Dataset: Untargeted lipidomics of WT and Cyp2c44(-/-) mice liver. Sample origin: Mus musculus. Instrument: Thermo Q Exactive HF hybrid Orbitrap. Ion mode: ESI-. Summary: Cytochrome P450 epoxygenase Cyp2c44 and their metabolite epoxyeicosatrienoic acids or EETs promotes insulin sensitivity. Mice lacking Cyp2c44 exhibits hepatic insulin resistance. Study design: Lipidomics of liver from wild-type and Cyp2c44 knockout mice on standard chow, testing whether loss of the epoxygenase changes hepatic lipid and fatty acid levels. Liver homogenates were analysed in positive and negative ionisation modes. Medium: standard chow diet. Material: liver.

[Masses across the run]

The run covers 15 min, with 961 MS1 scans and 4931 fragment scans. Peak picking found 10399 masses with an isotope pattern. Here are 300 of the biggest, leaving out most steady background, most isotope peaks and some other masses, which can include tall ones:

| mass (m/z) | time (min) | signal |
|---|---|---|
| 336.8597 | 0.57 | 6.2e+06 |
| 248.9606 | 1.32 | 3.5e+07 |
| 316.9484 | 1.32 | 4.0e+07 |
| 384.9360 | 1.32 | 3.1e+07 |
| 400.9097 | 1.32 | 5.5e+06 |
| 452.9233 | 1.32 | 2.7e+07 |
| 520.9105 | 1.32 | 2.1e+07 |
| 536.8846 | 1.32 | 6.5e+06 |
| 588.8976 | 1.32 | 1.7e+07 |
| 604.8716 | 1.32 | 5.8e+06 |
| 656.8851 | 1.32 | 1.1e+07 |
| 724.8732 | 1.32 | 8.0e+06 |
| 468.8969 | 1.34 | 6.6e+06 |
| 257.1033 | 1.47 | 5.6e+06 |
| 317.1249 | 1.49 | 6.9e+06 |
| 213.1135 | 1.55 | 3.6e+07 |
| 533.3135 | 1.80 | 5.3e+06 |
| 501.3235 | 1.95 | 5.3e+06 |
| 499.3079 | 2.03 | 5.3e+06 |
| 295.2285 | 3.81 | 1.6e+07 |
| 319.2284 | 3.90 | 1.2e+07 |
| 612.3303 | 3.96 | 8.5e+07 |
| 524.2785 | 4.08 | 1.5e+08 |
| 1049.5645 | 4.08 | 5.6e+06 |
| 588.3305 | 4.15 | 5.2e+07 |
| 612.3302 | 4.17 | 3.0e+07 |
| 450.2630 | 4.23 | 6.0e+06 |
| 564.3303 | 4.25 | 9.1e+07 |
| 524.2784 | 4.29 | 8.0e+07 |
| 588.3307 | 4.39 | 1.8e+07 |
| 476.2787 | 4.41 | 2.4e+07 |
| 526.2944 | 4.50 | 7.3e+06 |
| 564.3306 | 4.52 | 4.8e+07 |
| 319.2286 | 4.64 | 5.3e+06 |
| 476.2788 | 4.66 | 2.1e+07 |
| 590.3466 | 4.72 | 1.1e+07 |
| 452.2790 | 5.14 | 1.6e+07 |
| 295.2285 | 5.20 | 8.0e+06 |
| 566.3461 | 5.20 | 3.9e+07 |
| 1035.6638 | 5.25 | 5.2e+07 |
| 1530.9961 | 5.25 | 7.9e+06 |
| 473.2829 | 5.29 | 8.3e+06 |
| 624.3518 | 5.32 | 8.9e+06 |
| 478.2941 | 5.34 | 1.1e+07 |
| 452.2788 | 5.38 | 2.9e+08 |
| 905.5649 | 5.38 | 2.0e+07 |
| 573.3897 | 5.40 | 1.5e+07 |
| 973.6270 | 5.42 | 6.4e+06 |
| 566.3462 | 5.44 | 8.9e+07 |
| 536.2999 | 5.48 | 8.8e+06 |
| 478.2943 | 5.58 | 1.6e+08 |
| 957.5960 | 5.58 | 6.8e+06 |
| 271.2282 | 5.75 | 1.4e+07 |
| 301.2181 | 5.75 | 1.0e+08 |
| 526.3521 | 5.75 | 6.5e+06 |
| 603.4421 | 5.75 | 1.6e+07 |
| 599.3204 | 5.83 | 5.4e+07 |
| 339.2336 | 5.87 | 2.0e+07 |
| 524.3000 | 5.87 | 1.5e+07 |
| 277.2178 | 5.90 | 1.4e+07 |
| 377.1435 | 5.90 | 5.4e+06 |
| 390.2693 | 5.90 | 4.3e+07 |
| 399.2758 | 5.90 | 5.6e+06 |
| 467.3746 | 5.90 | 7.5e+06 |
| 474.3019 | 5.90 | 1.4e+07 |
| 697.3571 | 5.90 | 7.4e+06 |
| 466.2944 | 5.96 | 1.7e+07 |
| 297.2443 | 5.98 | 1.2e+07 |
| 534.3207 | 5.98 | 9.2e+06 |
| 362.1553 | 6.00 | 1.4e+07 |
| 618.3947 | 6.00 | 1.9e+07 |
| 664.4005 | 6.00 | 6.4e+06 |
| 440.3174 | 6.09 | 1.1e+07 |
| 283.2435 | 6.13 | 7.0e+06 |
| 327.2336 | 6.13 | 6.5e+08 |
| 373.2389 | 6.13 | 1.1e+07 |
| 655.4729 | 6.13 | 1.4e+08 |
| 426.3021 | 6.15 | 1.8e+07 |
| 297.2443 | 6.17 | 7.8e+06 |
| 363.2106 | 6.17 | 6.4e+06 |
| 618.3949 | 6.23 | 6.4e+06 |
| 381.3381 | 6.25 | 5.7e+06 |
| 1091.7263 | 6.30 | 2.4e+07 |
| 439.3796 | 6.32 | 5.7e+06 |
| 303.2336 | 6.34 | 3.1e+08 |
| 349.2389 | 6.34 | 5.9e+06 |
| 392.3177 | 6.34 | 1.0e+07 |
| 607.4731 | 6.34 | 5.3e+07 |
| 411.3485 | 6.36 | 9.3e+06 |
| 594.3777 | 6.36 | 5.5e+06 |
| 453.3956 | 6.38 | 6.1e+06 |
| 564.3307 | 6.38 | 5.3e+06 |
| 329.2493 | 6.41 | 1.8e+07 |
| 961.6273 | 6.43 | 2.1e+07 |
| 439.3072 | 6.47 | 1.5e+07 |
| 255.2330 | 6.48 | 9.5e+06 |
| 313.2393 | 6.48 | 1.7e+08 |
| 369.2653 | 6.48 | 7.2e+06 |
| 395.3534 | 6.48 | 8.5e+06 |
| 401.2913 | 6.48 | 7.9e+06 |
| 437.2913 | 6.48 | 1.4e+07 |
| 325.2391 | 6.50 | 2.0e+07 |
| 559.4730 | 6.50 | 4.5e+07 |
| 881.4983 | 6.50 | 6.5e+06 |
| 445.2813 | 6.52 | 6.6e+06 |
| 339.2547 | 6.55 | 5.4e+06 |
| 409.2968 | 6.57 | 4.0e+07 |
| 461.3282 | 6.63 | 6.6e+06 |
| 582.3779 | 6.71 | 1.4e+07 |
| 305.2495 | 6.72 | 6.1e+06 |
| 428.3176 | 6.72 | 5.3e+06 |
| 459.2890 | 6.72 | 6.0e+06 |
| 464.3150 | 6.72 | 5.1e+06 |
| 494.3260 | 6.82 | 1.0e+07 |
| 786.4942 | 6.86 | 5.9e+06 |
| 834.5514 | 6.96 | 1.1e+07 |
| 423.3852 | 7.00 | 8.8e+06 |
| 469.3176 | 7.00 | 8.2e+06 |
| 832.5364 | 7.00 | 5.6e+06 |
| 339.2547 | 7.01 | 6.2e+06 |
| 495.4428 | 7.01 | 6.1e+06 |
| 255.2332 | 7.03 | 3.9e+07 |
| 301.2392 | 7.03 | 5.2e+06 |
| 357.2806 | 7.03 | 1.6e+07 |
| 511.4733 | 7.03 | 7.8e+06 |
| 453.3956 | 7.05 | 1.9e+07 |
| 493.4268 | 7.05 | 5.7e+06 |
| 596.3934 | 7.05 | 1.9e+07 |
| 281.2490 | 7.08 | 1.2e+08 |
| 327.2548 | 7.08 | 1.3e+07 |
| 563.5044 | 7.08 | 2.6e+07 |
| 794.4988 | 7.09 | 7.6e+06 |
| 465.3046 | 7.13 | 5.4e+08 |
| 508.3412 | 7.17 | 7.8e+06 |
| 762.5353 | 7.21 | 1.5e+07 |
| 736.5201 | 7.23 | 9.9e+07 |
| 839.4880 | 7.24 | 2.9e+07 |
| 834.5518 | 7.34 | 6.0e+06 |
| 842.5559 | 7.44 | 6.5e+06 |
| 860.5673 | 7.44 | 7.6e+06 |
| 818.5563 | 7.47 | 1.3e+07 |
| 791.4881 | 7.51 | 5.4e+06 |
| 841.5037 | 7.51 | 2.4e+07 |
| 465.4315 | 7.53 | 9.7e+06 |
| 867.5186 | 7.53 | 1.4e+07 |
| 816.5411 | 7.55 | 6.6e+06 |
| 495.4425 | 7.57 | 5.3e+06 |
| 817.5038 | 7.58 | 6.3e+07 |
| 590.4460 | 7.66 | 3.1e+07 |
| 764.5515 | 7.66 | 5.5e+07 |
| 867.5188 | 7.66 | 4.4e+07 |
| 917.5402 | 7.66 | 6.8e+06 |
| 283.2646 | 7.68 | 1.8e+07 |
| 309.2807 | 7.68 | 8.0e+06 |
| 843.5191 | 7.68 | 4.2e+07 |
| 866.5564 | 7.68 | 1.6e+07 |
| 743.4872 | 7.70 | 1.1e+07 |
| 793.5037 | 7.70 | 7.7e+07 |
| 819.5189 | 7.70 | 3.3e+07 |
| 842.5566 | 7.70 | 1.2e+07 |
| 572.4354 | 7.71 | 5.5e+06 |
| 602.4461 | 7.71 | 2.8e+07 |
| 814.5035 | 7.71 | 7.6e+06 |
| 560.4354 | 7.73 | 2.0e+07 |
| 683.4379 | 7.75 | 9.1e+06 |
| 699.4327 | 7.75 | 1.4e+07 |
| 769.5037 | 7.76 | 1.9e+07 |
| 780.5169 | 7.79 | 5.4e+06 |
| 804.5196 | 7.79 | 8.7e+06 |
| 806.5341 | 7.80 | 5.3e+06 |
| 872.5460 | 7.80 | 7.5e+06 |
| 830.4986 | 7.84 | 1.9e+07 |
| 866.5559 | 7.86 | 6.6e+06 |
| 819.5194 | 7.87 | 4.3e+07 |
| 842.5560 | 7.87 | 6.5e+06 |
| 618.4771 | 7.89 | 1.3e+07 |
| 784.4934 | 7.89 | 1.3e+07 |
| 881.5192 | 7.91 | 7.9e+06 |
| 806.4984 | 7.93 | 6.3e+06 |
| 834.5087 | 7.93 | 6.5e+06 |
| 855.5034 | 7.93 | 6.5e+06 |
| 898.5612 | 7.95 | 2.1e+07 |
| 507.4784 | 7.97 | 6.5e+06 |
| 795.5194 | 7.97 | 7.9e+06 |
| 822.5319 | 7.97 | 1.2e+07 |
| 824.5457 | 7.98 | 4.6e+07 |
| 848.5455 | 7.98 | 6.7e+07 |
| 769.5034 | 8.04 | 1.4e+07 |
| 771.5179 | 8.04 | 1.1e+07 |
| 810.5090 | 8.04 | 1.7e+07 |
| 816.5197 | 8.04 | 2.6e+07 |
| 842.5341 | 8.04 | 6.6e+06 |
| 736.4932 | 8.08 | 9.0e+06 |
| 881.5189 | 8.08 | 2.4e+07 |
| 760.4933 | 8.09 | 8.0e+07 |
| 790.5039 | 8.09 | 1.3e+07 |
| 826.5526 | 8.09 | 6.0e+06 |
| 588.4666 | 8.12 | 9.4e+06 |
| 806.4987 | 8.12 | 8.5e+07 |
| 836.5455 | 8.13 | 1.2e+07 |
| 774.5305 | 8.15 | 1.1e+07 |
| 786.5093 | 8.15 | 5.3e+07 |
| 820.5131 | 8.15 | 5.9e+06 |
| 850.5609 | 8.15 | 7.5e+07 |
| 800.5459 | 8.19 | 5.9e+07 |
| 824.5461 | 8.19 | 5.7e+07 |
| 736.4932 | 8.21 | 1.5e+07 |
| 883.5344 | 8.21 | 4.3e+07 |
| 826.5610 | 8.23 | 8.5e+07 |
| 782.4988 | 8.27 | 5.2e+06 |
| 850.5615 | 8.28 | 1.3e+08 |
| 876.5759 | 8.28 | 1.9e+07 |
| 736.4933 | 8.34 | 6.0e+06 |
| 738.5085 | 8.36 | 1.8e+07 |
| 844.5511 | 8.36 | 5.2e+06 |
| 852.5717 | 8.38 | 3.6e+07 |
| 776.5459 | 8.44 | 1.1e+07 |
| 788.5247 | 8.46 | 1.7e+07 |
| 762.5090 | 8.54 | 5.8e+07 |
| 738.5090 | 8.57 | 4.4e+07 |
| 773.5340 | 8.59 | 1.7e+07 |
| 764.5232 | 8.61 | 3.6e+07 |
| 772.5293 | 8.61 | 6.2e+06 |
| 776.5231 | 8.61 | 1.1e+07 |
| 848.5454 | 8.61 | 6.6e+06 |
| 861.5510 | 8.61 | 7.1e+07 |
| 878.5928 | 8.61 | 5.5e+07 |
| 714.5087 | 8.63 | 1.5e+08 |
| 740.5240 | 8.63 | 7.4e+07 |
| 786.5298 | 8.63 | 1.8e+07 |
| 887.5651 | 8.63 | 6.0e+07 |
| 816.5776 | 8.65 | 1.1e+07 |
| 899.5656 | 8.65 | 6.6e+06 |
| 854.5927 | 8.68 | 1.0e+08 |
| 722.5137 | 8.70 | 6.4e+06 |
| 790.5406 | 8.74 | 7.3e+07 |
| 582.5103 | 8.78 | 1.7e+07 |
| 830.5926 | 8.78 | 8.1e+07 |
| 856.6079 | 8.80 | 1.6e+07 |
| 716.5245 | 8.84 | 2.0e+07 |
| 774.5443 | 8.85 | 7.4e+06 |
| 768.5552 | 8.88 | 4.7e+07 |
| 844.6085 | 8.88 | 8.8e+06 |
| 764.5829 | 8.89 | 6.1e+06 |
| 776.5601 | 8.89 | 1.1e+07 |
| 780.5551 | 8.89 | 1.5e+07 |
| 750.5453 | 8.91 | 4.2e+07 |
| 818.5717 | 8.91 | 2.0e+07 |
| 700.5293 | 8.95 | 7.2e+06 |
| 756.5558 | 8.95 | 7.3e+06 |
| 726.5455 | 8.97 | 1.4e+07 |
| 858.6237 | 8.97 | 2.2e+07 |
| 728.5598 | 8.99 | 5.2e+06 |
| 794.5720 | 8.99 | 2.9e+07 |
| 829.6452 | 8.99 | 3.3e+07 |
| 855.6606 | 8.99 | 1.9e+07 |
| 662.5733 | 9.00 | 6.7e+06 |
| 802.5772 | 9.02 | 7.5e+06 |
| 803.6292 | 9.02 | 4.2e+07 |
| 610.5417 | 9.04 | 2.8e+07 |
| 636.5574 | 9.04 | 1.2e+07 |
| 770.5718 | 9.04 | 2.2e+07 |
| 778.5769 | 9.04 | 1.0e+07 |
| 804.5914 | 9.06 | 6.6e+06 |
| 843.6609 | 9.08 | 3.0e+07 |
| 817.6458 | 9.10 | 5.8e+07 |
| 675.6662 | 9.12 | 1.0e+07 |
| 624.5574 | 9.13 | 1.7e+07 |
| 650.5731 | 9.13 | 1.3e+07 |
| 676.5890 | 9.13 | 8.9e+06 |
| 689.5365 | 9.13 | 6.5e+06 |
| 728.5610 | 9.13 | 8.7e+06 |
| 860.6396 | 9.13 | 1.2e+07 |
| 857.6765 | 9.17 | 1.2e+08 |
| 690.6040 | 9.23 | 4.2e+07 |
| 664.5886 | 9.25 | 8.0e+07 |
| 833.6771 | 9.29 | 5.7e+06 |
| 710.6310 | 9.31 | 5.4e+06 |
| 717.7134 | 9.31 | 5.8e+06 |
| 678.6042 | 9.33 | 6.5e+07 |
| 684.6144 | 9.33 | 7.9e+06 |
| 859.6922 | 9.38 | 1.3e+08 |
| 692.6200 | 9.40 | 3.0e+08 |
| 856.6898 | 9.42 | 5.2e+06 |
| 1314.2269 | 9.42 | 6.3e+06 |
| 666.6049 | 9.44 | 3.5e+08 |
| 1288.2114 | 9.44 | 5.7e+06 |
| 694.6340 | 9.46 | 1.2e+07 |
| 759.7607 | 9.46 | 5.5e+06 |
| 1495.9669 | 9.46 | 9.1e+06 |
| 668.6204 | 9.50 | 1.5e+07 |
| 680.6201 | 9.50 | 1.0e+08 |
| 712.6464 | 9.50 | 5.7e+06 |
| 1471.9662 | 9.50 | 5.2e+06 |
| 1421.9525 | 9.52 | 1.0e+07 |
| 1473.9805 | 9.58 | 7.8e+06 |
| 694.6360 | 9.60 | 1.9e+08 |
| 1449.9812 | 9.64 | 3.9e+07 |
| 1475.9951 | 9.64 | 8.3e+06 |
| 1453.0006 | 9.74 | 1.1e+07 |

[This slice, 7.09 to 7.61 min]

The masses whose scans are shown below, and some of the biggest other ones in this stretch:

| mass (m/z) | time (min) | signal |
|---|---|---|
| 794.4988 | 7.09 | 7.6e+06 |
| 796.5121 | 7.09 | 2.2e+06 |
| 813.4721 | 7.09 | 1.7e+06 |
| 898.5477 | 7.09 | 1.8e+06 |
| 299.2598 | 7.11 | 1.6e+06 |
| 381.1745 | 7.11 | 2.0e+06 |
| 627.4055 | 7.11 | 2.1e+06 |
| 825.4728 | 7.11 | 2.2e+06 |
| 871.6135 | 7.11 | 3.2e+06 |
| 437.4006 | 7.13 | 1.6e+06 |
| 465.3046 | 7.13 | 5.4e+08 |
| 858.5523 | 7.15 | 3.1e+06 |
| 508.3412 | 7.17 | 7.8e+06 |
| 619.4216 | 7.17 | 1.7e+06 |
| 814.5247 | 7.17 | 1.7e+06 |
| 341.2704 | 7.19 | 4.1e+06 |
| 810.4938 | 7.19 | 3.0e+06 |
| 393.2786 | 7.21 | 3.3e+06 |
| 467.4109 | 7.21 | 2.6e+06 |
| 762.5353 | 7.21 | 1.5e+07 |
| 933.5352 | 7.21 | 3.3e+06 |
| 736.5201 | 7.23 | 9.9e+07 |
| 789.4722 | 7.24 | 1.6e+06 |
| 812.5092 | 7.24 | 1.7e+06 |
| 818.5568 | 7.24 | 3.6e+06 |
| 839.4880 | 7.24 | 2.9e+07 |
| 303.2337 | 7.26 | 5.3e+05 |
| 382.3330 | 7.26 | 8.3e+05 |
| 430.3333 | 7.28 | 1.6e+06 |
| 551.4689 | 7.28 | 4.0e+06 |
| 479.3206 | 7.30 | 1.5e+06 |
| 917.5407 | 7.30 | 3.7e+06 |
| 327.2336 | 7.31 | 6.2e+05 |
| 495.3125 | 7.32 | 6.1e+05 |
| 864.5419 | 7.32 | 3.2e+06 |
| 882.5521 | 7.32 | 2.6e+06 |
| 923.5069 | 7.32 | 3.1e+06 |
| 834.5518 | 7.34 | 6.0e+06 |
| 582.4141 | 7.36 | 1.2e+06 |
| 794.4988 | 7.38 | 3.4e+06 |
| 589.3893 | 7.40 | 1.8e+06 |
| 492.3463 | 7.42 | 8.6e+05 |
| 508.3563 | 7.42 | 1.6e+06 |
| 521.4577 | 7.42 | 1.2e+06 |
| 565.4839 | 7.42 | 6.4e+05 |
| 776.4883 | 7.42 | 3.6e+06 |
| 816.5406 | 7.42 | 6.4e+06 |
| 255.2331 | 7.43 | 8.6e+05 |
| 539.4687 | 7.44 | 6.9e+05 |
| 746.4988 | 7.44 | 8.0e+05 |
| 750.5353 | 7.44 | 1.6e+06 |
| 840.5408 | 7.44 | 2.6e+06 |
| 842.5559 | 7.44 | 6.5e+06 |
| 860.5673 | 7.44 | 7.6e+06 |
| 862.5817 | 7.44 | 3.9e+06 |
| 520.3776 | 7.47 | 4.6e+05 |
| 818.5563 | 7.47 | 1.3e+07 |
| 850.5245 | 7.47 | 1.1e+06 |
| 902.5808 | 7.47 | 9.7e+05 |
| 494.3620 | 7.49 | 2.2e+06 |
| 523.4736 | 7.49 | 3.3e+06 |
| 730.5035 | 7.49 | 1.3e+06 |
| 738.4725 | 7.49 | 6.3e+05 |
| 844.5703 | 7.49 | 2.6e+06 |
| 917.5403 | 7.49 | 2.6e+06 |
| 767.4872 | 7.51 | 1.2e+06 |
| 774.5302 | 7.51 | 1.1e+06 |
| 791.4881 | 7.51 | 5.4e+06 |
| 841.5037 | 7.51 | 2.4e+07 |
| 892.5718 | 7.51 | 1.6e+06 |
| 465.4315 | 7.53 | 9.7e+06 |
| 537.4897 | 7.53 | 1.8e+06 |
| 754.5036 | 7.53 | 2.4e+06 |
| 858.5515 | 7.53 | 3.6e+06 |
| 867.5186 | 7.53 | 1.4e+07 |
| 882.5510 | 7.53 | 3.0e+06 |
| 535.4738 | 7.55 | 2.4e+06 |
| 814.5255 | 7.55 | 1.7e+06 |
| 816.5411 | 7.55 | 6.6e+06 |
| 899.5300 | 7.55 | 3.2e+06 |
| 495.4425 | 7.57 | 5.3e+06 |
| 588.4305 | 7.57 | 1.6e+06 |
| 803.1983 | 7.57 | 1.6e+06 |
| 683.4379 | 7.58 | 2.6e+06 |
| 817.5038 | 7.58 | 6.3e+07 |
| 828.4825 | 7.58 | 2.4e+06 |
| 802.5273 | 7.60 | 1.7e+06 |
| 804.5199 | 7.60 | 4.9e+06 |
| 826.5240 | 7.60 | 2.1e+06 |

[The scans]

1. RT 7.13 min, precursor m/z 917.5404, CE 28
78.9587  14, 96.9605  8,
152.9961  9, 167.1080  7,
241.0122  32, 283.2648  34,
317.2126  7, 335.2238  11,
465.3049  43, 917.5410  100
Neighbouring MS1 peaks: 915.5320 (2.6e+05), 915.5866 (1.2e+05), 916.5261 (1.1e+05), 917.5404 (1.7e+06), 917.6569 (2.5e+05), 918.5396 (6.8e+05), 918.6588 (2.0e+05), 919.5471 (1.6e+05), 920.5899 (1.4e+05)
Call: Composition C47H82O15P-; not identified further. Class: Glycerophospholipids.
Fragment ions: 78.9587: O3P-; 152.9961: C3H6O5P-; 167.1080: C10H15O2-; 241.0122: C6H10O8P-; 283.2648: C18H35O2-; 317.2126: C20H29O3-; 335.2238: C20H31O4-; 917.5410: C47H82O15P- (precursor)

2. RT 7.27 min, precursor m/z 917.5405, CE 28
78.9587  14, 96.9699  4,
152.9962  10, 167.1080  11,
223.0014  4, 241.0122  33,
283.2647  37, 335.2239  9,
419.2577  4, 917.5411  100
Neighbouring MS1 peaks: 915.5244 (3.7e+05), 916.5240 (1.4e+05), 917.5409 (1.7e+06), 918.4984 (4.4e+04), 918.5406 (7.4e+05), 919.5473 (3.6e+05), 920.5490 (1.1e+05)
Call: Ion C47H82O15P-, likely [M-H]- of C47H83O15P; structure open. Class: Glycerophospholipids.
Fragment ions: 78.9587: O3P-; 96.9699: H2O4P-; 152.9962: C3H6O5P-; 167.1080: C10H15O2-; 223.0014: C6H8O7P-; 241.0122: C6H10O8P-; 283.2647: C18H35O2-; 335.2239: C20H31O4-; 419.2577: C21H40O6P-; 917.5411: C47H82O15P- (precursor)

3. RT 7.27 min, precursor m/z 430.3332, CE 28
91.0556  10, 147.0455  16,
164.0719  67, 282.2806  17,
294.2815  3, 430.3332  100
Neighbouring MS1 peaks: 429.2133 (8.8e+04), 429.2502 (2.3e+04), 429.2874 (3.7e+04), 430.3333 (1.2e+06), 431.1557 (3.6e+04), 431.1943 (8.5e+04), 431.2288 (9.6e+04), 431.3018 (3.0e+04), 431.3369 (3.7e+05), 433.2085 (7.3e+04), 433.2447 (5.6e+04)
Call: Composition C27H44NO3-; not identified further. Class: Carboxylic acids and derivatives.
Fragment ions: 91.0556: C7H7-; 147.0455: C9H7O2-; 164.0719: C9H10NO2-; 282.2806: C18H36NO-; 294.2815: C19H36NO-; 430.3332: C27H44NO3- (precursor)

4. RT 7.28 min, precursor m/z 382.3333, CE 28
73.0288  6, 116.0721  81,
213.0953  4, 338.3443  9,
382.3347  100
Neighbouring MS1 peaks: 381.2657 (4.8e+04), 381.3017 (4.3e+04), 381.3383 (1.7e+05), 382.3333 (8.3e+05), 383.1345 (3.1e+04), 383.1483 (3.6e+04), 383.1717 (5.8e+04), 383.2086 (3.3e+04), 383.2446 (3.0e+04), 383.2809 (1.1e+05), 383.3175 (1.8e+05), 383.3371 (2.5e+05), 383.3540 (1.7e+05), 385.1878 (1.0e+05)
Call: Ion C23H44NO3-, likely [M-H]- of C23H45NO3; structure open.
Candidates for C23H45NO3 [M-H]-, with the chance of each: N-Stearoyl valine, CCCCCCCCCCCCCCCCCC(=O)NC(C(=O)O)C(C)C, p=0.45; 2-(octadecanoylamino)pentanoic acid, CCCCCCCCCCCCCCCCCC(=O)NC(CCC)C(=O)O, p=0.09; not listed, p=0.46
Fragment ions: 73.0288: C3H5O2-; 116.0721: C5H10NO2-; 338.3443: C22H44NO- (loss of CO2); 382.3347: C23H44NO3- (precursor)

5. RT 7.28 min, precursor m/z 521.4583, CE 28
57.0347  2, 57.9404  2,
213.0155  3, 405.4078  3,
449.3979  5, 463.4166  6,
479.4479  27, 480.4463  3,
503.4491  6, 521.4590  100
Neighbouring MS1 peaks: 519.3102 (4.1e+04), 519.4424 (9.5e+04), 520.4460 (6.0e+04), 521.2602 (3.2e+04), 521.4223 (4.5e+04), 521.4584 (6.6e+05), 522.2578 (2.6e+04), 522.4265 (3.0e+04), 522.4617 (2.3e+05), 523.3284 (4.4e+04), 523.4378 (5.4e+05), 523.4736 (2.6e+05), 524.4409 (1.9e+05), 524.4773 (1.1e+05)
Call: Composition C33H61O4-; not identified further.
Fragment ions: 57.0347: C3H5O-; 463.4166: C30H55O3- (loss of C3H6O); 479.4479: C31H59O3- (loss of C2H2O); 503.4491: C33H59O3- (loss of H2O); 521.4590: C33H61O4- (precursor)

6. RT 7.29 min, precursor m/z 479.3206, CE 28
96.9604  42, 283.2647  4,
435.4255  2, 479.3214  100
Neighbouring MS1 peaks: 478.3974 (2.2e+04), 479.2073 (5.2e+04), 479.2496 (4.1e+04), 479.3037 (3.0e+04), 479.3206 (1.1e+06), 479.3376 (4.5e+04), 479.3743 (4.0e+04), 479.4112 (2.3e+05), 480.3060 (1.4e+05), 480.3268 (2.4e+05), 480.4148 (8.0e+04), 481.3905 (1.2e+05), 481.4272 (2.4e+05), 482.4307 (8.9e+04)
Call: Ion C28H47O4S-, likely [M-H]- of C28H48O4S; structure open.
Fragment ions: 96.9604: HO4S-; 283.2647: C18H35O2-; 479.3214: C28H47O4S- (precursor)

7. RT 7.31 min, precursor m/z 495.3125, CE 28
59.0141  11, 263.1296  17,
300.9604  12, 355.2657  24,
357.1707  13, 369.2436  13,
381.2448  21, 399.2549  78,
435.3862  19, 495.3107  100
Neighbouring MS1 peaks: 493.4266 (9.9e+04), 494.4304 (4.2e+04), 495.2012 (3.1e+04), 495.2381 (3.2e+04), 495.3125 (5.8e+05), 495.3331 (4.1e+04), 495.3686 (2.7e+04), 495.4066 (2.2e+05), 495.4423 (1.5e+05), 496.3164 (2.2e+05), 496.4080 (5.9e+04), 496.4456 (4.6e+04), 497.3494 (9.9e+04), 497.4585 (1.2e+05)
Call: Ion C31H43O5-, likely [M-H]- of C31H44O5; structure open.
Fragment ions: 59.0141: C2H3O2-; 263.1296: C15H19O4-; 355.2657: C24H35O2-; 357.1707: C21H25O5-; 369.2436: C24H33O3-; 381.2448: C25H33O3-; 399.2549: C25H35O4- (loss of C6H8O); 495.3107: C31H43O5- (precursor)

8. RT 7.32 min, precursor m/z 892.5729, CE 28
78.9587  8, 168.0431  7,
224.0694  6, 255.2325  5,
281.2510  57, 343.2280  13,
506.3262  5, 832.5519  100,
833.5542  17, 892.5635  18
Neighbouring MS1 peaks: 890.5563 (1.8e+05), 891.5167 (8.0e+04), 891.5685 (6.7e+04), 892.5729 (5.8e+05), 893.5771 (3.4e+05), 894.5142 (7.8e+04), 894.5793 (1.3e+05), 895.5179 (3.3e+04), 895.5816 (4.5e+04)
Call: Composition C49H83NO11P-; not identified further. Class: Glycerophospholipids.
Fragment ions: 78.9587: O3P-; 168.0431: C4H11NO4P-; 224.0694: C7H15NO5P-; 255.2325: C16H31O2-; 343.2280: C22H31O3-; 506.3262: C25H49NO7P-; 832.5519: C47H79NO9P- (loss of C2H4O2); 892.5635: C49H83NO11P- (precursor)

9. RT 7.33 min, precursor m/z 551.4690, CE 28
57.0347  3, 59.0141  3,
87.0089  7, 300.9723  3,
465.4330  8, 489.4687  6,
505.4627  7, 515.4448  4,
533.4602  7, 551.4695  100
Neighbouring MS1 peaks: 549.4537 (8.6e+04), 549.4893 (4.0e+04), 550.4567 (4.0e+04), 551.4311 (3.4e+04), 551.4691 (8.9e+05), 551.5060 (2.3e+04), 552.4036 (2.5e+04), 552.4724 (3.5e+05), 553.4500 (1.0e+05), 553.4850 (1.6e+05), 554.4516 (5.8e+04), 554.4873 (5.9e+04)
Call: Composition C34H63O5-; not identified further.
Fragment ions: 57.0347: C3H5O-; 59.0141: C2H3O2-; 87.0089: C3H3O3-; 465.4330: C30H57O3- (loss of C4H6O2); 489.4687: C33H61O2- (loss of CH2O3); 505.4627: C33H61O3- (loss of CH2O2); 533.4602: C34H61O4- (loss of H2O); 551.4695: C34H63O5- (precursor)

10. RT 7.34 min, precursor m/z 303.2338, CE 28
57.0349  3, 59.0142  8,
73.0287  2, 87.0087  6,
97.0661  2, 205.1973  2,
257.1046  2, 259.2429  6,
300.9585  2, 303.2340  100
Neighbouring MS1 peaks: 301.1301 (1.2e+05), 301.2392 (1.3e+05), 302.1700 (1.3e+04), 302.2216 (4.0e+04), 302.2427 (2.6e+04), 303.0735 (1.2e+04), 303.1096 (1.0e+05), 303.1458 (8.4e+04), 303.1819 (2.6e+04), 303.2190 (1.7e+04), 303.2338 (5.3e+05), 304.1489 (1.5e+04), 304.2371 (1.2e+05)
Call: A weak lead: FA 20:4, C20H32O2, [M-H]-. This scan alone may not settle the call.
Fragment ions: 57.0349: C3H5O-; 59.0142: C2H3O2-; 73.0287: C3H5O2-; 97.0661: C6H9O-; 205.1973: C15H25- (loss of C5H6O2); 259.2429: C19H31- (loss of CO2); 303.2340: C20H31O2- (precursor)

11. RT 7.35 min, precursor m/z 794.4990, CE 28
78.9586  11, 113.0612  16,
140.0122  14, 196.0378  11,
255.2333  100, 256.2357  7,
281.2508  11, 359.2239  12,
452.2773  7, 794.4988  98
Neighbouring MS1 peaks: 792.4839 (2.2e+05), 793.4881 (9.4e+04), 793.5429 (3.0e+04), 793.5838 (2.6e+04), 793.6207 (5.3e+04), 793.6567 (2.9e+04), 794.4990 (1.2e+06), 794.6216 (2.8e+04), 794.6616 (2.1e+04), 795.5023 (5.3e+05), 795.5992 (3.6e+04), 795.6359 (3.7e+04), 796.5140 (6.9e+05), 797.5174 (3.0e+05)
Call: Ion C43H73NO10P-, likely [M-H]- of C43H74NO10P; structure open. Class: Glycerophospholipids.
Fragment ions: 78.9586: O3P-; 113.0612: C6H9O2-; 140.0122: C2H7NO4P-; 196.0378: C5H11NO5P-; 255.2333: C16H31O2-; 359.2239: C22H31O4-; 452.2773: C21H43NO7P-; 794.4988: C43H73NO10P- (precursor)

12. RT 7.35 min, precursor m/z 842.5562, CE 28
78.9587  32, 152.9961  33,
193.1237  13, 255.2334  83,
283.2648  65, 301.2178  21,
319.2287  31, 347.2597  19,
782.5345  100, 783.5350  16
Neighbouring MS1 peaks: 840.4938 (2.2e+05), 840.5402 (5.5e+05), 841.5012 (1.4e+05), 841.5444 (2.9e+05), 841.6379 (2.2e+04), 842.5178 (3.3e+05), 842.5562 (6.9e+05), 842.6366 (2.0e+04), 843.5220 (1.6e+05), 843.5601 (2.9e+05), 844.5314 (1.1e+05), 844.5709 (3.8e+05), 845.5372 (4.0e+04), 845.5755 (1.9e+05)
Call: Ion C45H81NO11P-, likely [M+HCOO]- of C44H80NO9P; structure open. Class: Glycerophospholipids.
Fragment ions: 78.9587: O3P-; 152.9961: C3H6O5P-; 193.1237: C12H17O2-; 255.2334: C16H31O2-; 283.2648: C18H35O2-; 301.2178: C20H29O2-; 319.2287: C20H31O3-; 347.2597: C22H35O3-; 782.5345: C43H77NO9P- (loss of C2H4O2)

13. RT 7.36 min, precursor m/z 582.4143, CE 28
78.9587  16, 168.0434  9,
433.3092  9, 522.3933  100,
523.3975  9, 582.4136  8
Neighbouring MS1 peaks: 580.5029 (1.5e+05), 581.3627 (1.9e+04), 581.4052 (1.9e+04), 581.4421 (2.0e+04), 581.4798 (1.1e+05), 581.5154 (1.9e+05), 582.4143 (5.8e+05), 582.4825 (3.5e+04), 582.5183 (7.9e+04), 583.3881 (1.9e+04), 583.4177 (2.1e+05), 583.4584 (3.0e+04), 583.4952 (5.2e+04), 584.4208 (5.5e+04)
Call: Composition C29H61NO8P-; not identified further. Class: Glycerophospholipids.
Fragment ions: 78.9587: O3P-; 168.0434: C4H11NO4P-; 433.3092: C23H46O5P-; 522.3933: C27H57NO6P- (loss of C2H4O2); 582.4136: C29H61NO8P- (precursor)

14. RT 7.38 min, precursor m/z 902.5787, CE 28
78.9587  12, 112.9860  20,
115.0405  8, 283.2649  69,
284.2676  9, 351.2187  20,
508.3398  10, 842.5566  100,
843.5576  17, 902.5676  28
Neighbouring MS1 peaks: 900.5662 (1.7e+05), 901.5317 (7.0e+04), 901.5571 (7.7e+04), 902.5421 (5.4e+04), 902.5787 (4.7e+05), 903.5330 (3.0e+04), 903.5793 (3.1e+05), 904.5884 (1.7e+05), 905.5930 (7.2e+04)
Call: Tentatively CCCCCCCCCCCCCCCCCC(=O)OCC(COP(=O)([O-])OCC[N+](C)(C)C)OC(=O)CCCC=CCC1C(O)CC(=O)C1C=CC(O)CCCCC or a related isomer (C46H84NO11P, [M+HCOO]-).
Fragment ions: 78.9587: O3P-; 115.0405: C5H7O3-; 283.2649: C18H35O2-; 351.2187: C20H31O5-; 508.3398: C25H51NO7P-; 842.5566: C45H81NO11P- (loss of C2H4O2); 902.5676: C47H85NO13P- (precursor)

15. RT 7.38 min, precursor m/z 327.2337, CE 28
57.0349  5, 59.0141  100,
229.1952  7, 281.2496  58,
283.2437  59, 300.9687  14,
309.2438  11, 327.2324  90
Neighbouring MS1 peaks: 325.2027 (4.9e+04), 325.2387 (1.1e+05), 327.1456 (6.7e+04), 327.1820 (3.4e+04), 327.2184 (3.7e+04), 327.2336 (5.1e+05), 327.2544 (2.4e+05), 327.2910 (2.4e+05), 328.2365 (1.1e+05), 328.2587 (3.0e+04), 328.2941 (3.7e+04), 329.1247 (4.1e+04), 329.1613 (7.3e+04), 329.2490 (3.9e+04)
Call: Composition C22H31O2-; not identified further. Class: Fatty Acyls. May be an in-source fragment.
Fragment ions: 57.0349: C3H5O-; 59.0141: C2H3O2-; 283.2437: C21H31- (loss of CO2); 327.2324: C22H31O2- (precursor)

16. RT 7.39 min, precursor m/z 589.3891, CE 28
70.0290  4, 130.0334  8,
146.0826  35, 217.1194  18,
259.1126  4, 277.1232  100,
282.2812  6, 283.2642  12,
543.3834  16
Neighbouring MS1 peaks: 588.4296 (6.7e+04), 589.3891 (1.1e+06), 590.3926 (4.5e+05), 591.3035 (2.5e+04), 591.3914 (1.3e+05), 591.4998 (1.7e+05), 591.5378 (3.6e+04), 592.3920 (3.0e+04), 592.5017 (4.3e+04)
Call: Composition C30H57N2O7S-; not identified further. Class: Fatty Acyls.
Fragment ions: 70.0290: C3H4NO-; 130.0334: C5H8NOS-; 146.0826: C6H12NO3-; 217.1194: C9H17N2O4-; 282.2812: C18H36NO-; 283.2642: C18H35O2-; 543.3834: C29H55N2O5S- (loss of CH2O2)

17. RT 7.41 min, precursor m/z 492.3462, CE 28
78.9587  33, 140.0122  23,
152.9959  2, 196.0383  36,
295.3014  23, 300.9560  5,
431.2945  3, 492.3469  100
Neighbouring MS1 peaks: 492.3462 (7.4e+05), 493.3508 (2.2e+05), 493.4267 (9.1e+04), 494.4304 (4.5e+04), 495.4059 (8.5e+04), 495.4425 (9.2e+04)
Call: Composition C25H51NO6P-; not identified further. Class: Glycerophospholipids.
Fragment ions: 78.9587: O3P-; 140.0122: C2H7NO4P-; 152.9959: C3H6O5P-; 196.0383: C5H11NO5P-; 295.3014: C20H39O-; 431.2945: C23H44O5P- (loss of C2H7NO); 492.3469: C25H51NO6P- (precursor)

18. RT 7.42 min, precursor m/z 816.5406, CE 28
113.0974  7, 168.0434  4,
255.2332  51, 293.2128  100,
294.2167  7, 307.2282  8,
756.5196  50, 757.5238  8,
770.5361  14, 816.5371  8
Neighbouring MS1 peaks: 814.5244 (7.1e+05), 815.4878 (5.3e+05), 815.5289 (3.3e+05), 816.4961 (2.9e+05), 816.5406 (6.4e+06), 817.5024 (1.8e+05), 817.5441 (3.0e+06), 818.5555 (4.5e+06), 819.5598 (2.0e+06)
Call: Composition C43H79NO11P-; not identified further. Class: Glycerophospholipids.
Fragment ions: 113.0974: C7H13O-; 168.0434: C4H11NO4P-; 255.2332: C16H31O2-; 293.2128: C18H29O3-; 307.2282: C19H31O3-; 756.5196: C41H75NO9P- (loss of C2H4O2); 770.5361: C42H77NO9P- (loss of CH2O2); 816.5371: C43H79NO11P- (precursor)

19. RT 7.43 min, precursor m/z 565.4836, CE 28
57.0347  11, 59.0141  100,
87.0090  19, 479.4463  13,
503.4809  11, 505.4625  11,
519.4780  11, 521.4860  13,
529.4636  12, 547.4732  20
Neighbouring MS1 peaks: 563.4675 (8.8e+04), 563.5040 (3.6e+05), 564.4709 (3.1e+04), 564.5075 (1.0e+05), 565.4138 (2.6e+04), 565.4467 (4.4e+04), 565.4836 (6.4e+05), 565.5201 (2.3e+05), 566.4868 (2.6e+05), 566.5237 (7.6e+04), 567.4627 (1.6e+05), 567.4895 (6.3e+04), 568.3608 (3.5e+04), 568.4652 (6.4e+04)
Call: Composition C35H65O5-; not identified further.
Fragment ions: 57.0347: C3H5O-; 59.0141: C2H3O2-; 87.0090: C3H3O3-; 479.4463: C31H59O3- (loss of C4H6O2); 505.4625: C33H61O3- (loss of C2H4O2); 519.4780: C34H63O3- (loss of CH2O2); 529.4636: C35H61O3- (loss of 2 H2O); 547.4732: C35H63O4- (loss of H2O)

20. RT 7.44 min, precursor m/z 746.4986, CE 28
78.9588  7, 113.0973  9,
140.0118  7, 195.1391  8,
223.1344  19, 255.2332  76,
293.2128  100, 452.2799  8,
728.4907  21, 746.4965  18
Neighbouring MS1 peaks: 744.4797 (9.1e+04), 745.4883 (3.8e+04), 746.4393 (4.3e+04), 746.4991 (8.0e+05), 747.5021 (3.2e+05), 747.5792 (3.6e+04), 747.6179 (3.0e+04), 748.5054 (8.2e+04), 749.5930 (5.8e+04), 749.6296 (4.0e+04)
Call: C39H74NO10P, [M-H]-: PE 34:2;O2 or an isomer (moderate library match). Only the total of carbons and double bonds is known. Belongs to phosphatidylethanolamine.
Fragment ions: 223.1344: C13H19O3-; 255.2332: C16H31O2-; 293.2128: C18H29O3-; 728.4907: C39H71NO9P- (loss of H2O); 746.4965: C39H73NO10P- (precursor)

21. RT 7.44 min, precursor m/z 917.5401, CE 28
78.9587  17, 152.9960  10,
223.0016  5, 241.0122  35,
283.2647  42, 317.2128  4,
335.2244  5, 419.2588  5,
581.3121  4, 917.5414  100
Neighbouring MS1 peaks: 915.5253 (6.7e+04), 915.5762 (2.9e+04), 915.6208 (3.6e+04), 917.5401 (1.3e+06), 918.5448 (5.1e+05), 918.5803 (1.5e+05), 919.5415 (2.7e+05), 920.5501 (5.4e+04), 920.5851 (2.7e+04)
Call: Ion C47H82O15P-, likely [M-H]- of C47H83O15P; structure open. Class: Glycerophospholipids.
Fragment ions: 78.9587: O3P-; 152.9960: C3H6O5P-; 223.0016: C6H8O7P-; 241.0122: C6H10O8P-; 283.2647: C18H35O2-; 317.2128: C20H29O3-; 335.2244: C20H31O4-; 581.3121: C27H50O11P-; 917.5414: C47H82O15P- (precursor)

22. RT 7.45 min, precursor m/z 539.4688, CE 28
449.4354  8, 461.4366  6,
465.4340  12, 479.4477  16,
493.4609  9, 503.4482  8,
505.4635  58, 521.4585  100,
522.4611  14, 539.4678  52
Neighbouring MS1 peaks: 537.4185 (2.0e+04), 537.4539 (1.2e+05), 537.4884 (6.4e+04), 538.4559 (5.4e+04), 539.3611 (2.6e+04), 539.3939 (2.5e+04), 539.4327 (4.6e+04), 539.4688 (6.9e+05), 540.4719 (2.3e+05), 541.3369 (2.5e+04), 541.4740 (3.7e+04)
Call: Composition C33H63O5-; not identified further.
Fragment ions: 449.4354: C30H57O2- (loss of C3H6O3); 461.4366: C31H57O2- (loss of C2H6O3); 479.4477: C31H59O3- (loss of C2H4O2); 503.4482: C33H59O3- (loss of 2 H2O); 521.4585: C33H61O4- (loss of H2O); 539.4678: C33H63O5- (precursor)

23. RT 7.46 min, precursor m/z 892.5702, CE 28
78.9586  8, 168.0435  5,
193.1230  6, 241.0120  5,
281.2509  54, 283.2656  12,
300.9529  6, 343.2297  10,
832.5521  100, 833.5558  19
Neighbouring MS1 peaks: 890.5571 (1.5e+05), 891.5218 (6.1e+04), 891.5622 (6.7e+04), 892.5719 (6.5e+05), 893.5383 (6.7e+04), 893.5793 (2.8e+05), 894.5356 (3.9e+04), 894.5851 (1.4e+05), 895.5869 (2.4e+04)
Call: Composition C49H83NO11P-; not identified further. Class: Glycerophospholipids.
Fragment ions: 78.9586: O3P-; 168.0435: C4H11NO4P-; 193.1230: C12H17O2-; 241.0120: C6H10O8P-; 283.2656: C18H35O2-; 343.2297: C22H31O3-; 832.5521: C47H79NO9P- (loss of C2H4O2)

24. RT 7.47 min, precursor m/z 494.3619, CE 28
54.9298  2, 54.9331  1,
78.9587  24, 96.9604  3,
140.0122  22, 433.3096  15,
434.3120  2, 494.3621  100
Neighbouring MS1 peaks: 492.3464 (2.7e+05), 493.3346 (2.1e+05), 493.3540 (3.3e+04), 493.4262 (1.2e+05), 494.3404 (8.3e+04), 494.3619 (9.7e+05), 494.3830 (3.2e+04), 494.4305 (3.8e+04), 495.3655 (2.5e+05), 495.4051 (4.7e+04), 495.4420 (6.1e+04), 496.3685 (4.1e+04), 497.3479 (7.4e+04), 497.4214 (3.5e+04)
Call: Ion C25H53NO6P-, likely [M-H]- of C25H54NO6P; structure open.
Fragment ions: 78.9587: O3P-; 140.0122: C2H7NO4P-; 433.3096: C23H46O5P- (loss of C2H7NO); 494.3621: C25H53NO6P- (precursor)

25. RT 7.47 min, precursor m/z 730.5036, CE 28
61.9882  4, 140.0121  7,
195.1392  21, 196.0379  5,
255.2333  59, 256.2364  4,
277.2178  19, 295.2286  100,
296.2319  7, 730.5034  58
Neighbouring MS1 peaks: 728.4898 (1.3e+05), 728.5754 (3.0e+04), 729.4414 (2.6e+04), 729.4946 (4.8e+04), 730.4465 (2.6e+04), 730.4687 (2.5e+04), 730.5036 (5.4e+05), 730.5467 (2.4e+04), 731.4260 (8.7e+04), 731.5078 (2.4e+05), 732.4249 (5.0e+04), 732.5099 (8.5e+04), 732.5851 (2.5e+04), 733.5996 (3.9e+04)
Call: [M-H]- of PE 34:2;O, C39H74NO9P.
Fragment ions: 140.0121: C2H7NO4P-; 195.1392: C12H19O2-; 196.0379: C5H11NO5P-; 255.2333: C16H31O2-; 277.2178: C18H29O2-; 295.2286: C18H31O3-; 730.5034: C39H73NO9P- (precursor)

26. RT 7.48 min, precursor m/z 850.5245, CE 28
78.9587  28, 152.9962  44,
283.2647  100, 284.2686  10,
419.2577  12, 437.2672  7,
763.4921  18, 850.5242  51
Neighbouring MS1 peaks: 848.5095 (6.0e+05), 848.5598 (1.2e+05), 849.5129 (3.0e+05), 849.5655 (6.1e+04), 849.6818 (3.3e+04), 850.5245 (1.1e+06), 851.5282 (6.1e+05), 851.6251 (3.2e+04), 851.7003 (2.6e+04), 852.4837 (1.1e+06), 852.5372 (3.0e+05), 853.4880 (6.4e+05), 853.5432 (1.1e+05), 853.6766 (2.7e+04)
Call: Composition C46H77NO11P-; not identified further.
Fragment ions: 78.9587: O3P-; 152.9962: C3H6O5P-; 283.2647: C18H35O2-; 419.2577: C21H40O6P-; 437.2672: C21H42O7P-; 763.4921: C43H72O9P- (loss of C3H5NO2); 850.5242: C46H77NO11P- (precursor)

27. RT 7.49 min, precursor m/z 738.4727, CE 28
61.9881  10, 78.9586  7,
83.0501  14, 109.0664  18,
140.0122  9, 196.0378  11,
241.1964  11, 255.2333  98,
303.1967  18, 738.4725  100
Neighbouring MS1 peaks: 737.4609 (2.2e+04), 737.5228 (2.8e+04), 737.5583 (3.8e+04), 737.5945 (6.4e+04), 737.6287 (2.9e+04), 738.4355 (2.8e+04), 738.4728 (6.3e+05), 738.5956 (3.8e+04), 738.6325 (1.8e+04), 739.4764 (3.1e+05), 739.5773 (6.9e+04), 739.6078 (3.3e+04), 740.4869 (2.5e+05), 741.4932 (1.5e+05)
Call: Formula only (level 4): ion C40H69NO9P-; adduct uncertain.
Fragment ions: 78.9586: O3P-; 83.0501: C5H7O-; 109.0664: C7H9O-; 140.0122: C2H7NO4P-; 196.0378: C5H11NO5P-; 241.1964: C18H25-; 255.2333: C16H31O2-; 303.1967: C19H27O3-; 738.4725: C40H69NO9P- (precursor)

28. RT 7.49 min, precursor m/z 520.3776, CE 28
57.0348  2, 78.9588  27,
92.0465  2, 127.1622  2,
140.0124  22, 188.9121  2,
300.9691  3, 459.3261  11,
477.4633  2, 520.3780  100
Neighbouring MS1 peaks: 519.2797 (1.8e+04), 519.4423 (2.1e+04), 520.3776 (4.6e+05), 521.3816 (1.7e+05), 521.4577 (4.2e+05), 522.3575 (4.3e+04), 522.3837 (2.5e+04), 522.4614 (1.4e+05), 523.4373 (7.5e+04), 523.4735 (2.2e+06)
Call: Probably LPE O-22:1, C27H56NO6P, as [M-H]-.
Fragment ions: 57.0348: C3H5O-; 78.9588: O3P-; 140.0124: C2H7NO4P-; 459.3261: C25H48O5P- (loss of C2H7NO); 520.3780: C27H55NO6P- (precursor)

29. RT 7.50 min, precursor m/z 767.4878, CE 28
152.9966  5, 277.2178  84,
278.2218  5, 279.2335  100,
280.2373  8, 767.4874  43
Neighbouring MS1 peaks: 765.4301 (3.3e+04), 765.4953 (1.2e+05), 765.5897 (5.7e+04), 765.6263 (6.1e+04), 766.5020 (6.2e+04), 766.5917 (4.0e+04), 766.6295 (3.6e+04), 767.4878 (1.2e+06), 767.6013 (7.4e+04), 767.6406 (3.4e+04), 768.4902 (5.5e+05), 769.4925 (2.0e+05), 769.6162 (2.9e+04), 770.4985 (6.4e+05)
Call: Fragments are those of a phosphatidylglycerol (or its isomer BMP). Mass fits PG 18:2_18:3, C42H73O10P, as [M-H]-.
Fragment ions: 152.9966: C3H6O5P-; 277.2178: C18H29O2-; 279.2335: C18H31O2-; 767.4874: C42H72O10P- (precursor)

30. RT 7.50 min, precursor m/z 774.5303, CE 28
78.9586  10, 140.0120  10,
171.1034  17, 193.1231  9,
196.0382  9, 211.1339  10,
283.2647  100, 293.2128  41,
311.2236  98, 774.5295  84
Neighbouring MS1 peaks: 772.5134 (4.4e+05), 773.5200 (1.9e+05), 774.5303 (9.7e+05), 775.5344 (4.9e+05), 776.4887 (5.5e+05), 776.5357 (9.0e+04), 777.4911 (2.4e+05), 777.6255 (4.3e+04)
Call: [M-H]- of PE 36:2;O2, C41H78NO10P.
Fragment ions: 78.9586: O3P-; 140.0120: C2H7NO4P-; 171.1034: C9H15O3-; 193.1231: C12H17O2-; 196.0382: C5H11NO5P-; 211.1339: C12H19O3-; 283.2647: C18H35O2-; 293.2128: C18H29O3-; 311.2236: C18H31O4-; 774.5295: C41H77NO10P- (precursor)

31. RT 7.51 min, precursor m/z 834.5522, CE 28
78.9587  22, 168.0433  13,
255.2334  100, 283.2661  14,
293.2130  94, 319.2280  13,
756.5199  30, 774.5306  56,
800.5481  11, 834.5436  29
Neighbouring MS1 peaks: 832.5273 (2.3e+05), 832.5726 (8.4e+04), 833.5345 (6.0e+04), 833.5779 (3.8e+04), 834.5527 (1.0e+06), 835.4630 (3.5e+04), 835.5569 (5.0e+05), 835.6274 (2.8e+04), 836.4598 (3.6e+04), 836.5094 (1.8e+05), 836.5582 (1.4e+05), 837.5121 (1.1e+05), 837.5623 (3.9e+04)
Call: [M+HCOO]- of PC 34:2;O2, C42H80NO10P.
Fragment ions: 78.9587: O3P-; 168.0433: C4H11NO4P-; 255.2334: C16H31O2-; 293.2130: C18H29O3-; 319.2280: C20H31O3-; 756.5199: C41H75NO9P- (loss of C2H6O3); 774.5306: C41H77NO10P- (loss of C2H4O2); 834.5436: C43H81NO12P- (precursor)

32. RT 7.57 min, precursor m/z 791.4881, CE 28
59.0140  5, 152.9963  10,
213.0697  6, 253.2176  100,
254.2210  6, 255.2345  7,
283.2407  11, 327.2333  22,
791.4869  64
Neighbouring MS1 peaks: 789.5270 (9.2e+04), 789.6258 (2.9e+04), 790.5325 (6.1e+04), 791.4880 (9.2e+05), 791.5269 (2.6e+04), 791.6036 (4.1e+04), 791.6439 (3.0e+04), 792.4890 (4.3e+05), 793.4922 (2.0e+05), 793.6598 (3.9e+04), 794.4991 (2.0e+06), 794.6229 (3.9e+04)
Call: phosphatidylglycerol (or its isomer BMP); PG 16:1_22:6; C44H73O10P; [M-H]-. Chain lengths come from the fragments; sn-positions and double-bond positions are open.
Fragment ions: 59.0140: C2H3O2-; 152.9963: C3H6O5P-; 213.0697: C10H14O3P-; 253.2176: C16H29O2-; 327.2333: C22H31O2-; 791.4869: C44H72O10P- (precursor)

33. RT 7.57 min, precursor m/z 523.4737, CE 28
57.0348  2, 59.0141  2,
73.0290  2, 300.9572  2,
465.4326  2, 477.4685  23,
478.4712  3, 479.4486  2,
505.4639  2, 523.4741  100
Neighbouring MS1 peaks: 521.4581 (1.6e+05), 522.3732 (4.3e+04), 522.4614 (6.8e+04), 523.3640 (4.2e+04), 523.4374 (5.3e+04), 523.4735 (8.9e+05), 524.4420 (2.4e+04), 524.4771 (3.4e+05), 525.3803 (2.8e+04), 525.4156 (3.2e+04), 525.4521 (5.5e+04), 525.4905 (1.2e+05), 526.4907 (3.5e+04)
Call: Composition C33H63O4-; not identified further.
Fragment ions: 57.0348: C3H5O-; 59.0141: C2H3O2-; 73.0290: C3H5O2-; 465.4326: C30H57O3- (loss of C3H6O); 477.4685: C32H61O2- (loss of CH2O2); 479.4486: C31H59O3- (loss of C2H4O); 505.4639: C33H61O3- (loss of H2O); 523.4741: C33H63O4- (precursor)

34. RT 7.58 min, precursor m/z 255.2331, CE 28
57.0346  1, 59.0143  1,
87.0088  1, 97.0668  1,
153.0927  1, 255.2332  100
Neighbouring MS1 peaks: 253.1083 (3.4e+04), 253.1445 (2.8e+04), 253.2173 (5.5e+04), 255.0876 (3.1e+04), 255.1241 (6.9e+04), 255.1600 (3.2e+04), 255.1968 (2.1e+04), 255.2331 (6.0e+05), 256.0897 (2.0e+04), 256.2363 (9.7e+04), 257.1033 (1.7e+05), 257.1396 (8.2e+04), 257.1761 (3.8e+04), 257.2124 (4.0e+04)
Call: Composition C16H31O2-; not identified further. May be an in-source fragment.
Fragment ions: 57.0346: C3H5O-; 59.0143: C2H3O2-; 97.0668: C6H9O-; 255.2332: C16H31O2- (precursor)

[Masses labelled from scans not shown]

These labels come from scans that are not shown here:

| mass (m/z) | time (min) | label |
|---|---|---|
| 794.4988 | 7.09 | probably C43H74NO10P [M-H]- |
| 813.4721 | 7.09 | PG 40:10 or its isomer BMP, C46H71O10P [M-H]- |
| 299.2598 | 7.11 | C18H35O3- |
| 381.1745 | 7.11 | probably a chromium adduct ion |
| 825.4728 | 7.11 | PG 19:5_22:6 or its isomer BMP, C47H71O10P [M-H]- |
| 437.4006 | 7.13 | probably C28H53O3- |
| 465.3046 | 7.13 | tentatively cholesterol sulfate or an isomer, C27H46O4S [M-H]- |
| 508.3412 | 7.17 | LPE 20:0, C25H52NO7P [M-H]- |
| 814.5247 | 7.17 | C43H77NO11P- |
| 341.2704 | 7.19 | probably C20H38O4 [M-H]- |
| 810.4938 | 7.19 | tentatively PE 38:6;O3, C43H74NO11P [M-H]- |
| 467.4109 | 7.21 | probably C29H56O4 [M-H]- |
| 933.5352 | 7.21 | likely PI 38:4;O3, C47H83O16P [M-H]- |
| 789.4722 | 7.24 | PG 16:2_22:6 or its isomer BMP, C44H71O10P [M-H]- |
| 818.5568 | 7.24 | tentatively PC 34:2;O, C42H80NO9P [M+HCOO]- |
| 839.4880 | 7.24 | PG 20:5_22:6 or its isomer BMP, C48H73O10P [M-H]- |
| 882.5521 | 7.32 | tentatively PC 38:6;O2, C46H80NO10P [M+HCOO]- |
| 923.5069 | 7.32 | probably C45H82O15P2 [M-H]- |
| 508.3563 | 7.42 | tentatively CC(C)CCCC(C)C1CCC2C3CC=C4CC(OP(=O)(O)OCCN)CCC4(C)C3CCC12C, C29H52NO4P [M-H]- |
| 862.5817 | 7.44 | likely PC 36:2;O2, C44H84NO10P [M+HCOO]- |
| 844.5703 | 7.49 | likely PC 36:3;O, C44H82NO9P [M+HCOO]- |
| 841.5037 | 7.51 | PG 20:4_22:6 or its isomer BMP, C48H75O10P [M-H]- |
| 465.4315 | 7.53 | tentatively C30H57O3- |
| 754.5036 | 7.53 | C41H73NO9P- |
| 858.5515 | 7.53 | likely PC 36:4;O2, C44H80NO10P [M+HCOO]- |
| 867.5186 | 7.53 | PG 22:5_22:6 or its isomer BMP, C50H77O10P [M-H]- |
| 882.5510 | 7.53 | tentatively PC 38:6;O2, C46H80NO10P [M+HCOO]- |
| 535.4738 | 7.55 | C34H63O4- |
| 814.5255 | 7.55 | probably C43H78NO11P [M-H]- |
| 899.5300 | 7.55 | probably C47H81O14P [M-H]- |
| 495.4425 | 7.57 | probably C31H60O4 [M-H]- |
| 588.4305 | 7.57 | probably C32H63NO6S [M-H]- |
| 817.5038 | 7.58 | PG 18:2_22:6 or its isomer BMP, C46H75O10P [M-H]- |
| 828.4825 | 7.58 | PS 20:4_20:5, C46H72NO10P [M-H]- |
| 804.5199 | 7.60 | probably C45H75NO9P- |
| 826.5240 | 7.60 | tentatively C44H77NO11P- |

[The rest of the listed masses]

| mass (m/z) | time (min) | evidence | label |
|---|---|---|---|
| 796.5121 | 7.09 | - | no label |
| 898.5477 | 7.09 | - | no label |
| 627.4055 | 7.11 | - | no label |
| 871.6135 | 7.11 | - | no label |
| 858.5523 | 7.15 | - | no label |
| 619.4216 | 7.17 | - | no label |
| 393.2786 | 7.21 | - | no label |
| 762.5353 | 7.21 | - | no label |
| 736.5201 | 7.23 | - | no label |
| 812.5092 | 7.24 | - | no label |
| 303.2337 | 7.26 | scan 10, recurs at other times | tentatively FA 20:4, C20H32O2 [M-H]- (perhaps background, or a peak's tail) |
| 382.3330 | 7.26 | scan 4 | probably C23H45NO3 [M-H]- |
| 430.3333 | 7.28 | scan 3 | C27H44NO3- |
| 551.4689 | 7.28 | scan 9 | C34H63O5- |
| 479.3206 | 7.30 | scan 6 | probably C28H48O4S [M-H]- |
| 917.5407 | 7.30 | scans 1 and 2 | probably C47H83O15P [M-H]- |
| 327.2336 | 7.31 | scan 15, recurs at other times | C22H31O2- (perhaps background, or a peak's tail) |
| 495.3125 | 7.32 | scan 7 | probably C31H44O5 [M-H]- |
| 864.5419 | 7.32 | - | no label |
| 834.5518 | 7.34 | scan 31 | PC 34:2;O2, C42H80NO10P [M+HCOO]- |
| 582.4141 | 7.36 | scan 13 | C29H61NO8P- |
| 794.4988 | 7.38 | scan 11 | probably C43H74NO10P [M-H]- |
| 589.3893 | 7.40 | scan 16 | C30H57N2O7S- |
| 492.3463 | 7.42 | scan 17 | C25H51NO6P- |
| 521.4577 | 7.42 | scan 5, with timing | C33H61O4-, probably an in-source fragment of the molecule that gives 539.4687 (C33H63O5-) |
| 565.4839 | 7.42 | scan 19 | C35H65O5- |
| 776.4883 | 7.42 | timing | probably [M-H-H2O]- of the molecule that gives 794.4988 (C43H74NO10P) |
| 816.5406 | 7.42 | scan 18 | C43H79NO11P- |
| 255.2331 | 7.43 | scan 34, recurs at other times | C16H31O2- (perhaps background, or a peak's tail) |
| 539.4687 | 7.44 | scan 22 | C33H63O5- |
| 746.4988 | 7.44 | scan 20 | tentatively PE 34:2;O2 or an isomer, C39H74NO10P [M-H]- |
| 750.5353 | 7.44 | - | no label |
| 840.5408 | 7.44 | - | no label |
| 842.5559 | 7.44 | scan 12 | probably C44H80NO9P [M+HCOO]- |
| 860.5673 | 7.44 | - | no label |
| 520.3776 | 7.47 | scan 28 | likely LPE O-22:1, C27H56NO6P [M-H]- |
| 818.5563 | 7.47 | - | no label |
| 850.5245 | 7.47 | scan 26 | C46H77NO11P- |
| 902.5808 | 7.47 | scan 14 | tentatively CCCCCCCCCCCCCCCCCC(=O)OCC(COP(=O)([O-])OCC[N+](C)(C)C)OC(=O)CCCC=CCC1C(O)CC(=O)C1C=CC(O)CCCCC or an isomer, C46H84NO11P [M+HCOO]- |
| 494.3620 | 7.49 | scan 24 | probably C25H54NO6P [M-H]- |
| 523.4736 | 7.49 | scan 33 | C33H63O4- |
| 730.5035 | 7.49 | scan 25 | PE 34:2;O, C39H74NO9P [M-H]- |
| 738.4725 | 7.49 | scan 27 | C40H69NO9P- |
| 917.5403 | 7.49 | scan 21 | probably C47H83O15P [M-H]- |
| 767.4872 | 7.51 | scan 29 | PG 18:2_18:3 or its isomer BMP, C42H73O10P [M-H]- |
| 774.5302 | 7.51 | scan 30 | PE 36:2;O2, C41H78NO10P [M-H]- |
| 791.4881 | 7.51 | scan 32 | PG 16:1_22:6 or its isomer BMP, C44H73O10P [M-H]- |
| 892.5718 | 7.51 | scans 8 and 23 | C49H83NO11P- |
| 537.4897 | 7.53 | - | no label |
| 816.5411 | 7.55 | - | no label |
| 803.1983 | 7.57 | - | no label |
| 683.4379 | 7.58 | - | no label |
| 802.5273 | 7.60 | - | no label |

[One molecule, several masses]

- At 7.38 min, 2 masses probably come from one molecule, C43H74NO10P: 794.4988 [M-H]- and 776.4883 [M-H-H2O]-.